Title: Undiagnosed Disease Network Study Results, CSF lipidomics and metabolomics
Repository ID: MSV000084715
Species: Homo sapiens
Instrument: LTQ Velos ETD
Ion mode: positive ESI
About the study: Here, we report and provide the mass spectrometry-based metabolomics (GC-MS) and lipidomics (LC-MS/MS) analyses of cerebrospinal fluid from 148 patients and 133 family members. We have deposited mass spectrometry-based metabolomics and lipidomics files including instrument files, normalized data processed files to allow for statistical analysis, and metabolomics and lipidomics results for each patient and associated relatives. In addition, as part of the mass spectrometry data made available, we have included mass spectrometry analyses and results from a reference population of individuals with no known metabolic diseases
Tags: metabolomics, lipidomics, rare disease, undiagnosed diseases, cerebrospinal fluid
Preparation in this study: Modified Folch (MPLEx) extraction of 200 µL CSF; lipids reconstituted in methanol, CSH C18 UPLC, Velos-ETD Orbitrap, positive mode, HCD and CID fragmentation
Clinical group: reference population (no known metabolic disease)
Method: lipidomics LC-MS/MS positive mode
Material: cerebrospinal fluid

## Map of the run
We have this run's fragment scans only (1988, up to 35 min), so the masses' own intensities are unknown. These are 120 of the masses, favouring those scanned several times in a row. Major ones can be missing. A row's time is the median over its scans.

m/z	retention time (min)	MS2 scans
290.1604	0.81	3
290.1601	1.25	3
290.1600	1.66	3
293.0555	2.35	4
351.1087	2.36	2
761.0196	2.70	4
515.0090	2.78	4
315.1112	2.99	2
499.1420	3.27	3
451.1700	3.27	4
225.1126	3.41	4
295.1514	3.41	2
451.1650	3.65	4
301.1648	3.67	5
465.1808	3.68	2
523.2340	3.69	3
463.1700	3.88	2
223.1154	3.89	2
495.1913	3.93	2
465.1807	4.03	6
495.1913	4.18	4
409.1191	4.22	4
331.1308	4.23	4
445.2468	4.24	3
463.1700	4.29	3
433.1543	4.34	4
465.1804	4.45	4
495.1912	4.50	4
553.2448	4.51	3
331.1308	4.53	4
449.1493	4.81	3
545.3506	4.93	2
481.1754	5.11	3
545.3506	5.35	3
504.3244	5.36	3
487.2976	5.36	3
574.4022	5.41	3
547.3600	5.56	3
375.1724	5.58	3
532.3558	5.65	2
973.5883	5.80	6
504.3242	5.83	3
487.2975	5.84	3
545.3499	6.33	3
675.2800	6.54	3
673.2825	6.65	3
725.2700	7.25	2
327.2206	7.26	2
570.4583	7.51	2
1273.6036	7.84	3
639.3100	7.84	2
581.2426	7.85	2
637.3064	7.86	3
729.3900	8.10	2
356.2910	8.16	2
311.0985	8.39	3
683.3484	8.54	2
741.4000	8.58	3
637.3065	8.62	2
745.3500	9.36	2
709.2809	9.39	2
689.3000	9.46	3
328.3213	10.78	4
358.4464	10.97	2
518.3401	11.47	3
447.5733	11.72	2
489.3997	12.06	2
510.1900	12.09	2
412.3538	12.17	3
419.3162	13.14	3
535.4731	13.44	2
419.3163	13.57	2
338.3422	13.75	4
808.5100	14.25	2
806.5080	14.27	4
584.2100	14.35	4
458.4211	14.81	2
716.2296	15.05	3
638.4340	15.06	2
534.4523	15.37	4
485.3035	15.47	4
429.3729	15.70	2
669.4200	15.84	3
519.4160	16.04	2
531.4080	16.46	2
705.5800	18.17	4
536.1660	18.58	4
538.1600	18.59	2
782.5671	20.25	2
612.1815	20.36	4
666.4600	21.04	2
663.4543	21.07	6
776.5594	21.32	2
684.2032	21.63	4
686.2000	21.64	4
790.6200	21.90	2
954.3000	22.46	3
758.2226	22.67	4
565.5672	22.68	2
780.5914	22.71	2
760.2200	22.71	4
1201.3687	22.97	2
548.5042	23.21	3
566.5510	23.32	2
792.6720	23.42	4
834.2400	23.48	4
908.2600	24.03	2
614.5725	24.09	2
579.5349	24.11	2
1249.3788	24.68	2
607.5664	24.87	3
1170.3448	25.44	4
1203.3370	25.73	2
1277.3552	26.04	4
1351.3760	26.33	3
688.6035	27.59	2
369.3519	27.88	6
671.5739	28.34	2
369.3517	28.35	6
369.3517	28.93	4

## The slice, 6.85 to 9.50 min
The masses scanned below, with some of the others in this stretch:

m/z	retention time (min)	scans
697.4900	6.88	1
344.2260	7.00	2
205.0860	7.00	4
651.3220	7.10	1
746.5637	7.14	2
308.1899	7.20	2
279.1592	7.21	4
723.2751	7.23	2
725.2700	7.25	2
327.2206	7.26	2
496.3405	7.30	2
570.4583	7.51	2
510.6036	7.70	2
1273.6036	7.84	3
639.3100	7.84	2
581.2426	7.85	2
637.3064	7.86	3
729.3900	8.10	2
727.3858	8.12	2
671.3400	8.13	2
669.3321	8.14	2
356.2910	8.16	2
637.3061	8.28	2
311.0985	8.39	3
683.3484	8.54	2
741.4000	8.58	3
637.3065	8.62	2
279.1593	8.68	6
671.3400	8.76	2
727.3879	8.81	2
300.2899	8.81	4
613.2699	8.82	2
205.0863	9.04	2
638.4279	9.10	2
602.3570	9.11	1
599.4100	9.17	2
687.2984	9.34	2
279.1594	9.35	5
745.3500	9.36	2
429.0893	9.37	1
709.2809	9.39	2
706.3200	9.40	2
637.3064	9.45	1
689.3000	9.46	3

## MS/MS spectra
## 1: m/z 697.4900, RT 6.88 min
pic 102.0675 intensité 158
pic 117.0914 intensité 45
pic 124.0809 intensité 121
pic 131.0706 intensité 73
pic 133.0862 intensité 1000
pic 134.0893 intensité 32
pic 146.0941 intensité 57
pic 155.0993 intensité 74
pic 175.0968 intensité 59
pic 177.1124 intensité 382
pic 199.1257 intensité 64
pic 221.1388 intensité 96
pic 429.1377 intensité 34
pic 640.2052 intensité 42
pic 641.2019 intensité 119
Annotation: Low-mass fragments fit 133.0862 C6H13O3+, 131.0706 C6H11O3+. Commonly read as 133.0862 (polyethylene glycol unit), though other structures fit.

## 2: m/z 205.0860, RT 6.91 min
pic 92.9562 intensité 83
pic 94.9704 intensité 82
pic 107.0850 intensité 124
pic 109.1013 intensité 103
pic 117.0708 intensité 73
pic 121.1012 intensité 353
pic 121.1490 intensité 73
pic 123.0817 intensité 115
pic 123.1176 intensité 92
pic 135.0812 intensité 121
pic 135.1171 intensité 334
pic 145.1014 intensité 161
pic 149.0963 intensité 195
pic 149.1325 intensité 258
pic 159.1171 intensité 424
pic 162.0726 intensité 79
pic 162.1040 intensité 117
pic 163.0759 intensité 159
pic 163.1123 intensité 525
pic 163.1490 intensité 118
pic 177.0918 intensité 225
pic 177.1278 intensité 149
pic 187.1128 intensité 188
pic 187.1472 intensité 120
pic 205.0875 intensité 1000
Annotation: Tentative composition C12H13O3+. This scan alone may not settle the call.

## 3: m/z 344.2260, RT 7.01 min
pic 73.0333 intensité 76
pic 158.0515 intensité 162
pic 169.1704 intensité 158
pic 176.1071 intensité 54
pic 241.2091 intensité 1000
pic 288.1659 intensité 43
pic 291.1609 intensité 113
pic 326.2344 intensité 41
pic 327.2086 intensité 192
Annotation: Tentative composition C18H34NO3S+. This scan alone may not settle the call.

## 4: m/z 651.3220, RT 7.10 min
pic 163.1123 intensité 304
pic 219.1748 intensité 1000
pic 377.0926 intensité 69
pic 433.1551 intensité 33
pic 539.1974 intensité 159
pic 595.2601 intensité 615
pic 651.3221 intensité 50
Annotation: Mass differences fit C4H8 to 595.2601. Candidate ion formulas, none certain: C30H51O15+, score 0.56. Assuming C30H51O15+: fragment formulas: 595.2601 C26H43O15+, 539.1974 C22H35O15+, 377.0926 C11H21O14+, 219.1748 C15H23O+, 163.1123 C11H15O+.

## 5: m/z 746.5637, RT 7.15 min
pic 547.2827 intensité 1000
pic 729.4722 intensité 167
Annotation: The ion is C37H80NO13+. This scan alone may not settle the call. Some main peaks are unassigned, so the spectrum may be mixed.

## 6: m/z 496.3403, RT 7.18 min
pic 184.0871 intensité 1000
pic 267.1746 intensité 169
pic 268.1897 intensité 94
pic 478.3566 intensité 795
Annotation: Tentative composition C24H51NO7P+. This scan alone may not settle the call.

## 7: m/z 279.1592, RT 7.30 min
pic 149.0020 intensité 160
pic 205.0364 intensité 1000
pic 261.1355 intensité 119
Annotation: The ion is C16H23O4+. This scan alone may not settle the call. Some main peaks are unassigned, so the spectrum may be mixed.

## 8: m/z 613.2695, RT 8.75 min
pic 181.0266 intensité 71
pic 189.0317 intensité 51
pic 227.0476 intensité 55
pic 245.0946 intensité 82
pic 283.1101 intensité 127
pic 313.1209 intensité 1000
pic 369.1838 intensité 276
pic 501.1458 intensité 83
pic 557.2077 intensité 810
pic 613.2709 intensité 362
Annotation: Mass differences fit C4H8 to 557.2077. Candidate ion formulas, none certain: C30H47O9P2+, score 0.31.

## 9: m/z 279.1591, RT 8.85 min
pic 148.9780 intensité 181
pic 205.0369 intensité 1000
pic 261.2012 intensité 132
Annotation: The ion is C16H23O4+. This scan alone may not settle the call. Some main peaks are unassigned, so the spectrum may be mixed.

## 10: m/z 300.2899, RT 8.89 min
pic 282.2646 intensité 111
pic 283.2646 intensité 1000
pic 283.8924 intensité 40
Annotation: The ion is C18H38NO2+.

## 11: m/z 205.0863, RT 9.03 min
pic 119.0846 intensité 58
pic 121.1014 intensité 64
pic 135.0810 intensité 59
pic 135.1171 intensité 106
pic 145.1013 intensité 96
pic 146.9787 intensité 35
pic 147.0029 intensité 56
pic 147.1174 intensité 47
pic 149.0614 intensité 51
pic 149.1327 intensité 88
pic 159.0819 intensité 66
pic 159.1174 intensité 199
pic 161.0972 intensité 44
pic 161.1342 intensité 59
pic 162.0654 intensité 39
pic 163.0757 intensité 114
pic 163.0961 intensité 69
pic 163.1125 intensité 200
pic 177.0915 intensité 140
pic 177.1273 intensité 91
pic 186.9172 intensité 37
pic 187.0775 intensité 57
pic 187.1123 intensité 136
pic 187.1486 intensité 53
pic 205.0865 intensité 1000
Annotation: Tentative composition C12H13O3+. This scan alone may not settle the call.

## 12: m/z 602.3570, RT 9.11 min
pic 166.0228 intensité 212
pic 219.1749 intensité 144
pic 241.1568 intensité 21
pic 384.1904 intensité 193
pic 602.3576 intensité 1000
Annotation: Likely Cn1c(=O)n(Cc2cc(C(C)(C)C)c(O)c(C(C)(C)C)c2)c(=O)n(Cc2cc(C(C)(C)C)c(O)c(C(C)(C)C)c2)c1=O (C34H49N3O5, [M+Na]+). Confidence 0.77. Class: Benzene and substituted derivatives.
Structure candidates for C34H49N3O5 [M+Na]+, most likely first: Cn1c(=O)n(Cc2cc(C(C)(C)C)c(O)c(C(C)(C)C)c2)c(=O)n(Cc2cc(C(C)(C)C)c(O)c(C(C)(C)C)c2)c1=O, p=77% | none of these, p=23%
Peak formulas, by exact mass: 166.0228 C4H5N3NaO3+ | 219.1749 C15H23O+ | 241.1568 C15H22NaO+ | 384.1904 C19H27N3NaO4+ | 602.3576 precursor

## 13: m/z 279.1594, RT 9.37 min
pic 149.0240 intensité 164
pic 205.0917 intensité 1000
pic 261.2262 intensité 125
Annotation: Tentatively Dibutyl phthalate, CCCCOC(=O)c1ccccc1C(=O)OCCCC or a related isomer (C16H22O4, [M+H]+). Some main peaks are unassigned, so the spectrum may be mixed.

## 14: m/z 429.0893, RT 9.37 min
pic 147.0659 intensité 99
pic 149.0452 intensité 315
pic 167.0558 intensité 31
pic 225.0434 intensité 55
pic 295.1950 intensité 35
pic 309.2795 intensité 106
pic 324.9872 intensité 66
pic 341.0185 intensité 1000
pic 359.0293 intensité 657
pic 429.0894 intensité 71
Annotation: Reads as siloxane background ion. Confidence 0.95.

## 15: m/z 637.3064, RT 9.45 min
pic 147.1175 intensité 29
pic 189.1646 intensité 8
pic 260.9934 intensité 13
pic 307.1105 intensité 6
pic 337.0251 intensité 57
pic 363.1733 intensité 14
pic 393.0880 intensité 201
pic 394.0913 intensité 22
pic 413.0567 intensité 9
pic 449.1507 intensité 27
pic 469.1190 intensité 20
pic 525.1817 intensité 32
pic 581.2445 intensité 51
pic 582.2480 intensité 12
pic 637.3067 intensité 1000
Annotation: Mass differences fit C4H8 to 581.2445. Low-mass fragments fit 147.1175 C11H15+.

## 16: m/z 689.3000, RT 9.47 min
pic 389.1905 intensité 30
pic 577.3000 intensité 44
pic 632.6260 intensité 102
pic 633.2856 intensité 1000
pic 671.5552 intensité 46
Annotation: Candidate ion formulas, none certain: C39H50N2O3PS2+, score 0.20.

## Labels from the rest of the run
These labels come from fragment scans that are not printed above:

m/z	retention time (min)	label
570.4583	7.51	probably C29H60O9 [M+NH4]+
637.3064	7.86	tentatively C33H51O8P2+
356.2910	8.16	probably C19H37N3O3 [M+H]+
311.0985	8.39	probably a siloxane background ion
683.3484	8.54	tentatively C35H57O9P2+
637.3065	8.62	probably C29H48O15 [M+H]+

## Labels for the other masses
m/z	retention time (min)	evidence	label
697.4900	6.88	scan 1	unlabelled
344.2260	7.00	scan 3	tentatively C18H34NO3S+
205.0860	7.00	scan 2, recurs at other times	tentatively C12H13O3+ (perhaps background, or a peak's tail)
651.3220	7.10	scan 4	unlabelled
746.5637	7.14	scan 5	probably C37H80NO13+ (the spectrum may be mixed)
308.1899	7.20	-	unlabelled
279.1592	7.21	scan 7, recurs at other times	probably C16H23O4+ (the spectrum may be mixed) (perhaps background, or a peak's tail)
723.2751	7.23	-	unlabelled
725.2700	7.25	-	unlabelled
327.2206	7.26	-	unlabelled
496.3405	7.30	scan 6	tentatively C24H51NO7P+
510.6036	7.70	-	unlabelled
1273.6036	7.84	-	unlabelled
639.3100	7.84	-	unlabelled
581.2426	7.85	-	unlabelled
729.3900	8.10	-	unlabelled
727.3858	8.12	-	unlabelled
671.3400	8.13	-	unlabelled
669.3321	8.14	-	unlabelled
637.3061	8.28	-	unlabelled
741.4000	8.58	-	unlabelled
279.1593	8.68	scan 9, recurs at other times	probably C16H23O4+ (the spectrum may be mixed) (perhaps background, or a peak's tail)
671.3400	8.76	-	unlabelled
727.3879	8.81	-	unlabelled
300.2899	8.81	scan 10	probably C18H38NO2+
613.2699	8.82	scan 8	unlabelled
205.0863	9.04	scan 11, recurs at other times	tentatively C12H13O3+ (perhaps background, or a peak's tail)
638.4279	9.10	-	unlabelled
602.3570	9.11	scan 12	likely Cn1c(=O)n(Cc2cc(C(C)(C)C)c(O)c(C(C)(C)C)c2)c(=O)n(Cc2cc(C(C)(C)C)c(O)c(C(C)(C)C)c2)c1=O, C34H49N3O5 [M+Na]+, usually a lab contaminant
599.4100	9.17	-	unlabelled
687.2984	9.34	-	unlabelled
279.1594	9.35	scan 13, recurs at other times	tentatively Dibutyl phthalate or an isomer, C16H22O4 [M+H]+ (the spectrum may be mixed), usually a lab contaminant (perhaps background, or a peak's tail)
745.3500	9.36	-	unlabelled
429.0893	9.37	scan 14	probably a siloxane background ion
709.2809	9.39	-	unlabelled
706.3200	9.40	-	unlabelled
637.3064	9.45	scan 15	unlabelled
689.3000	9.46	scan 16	unlabelled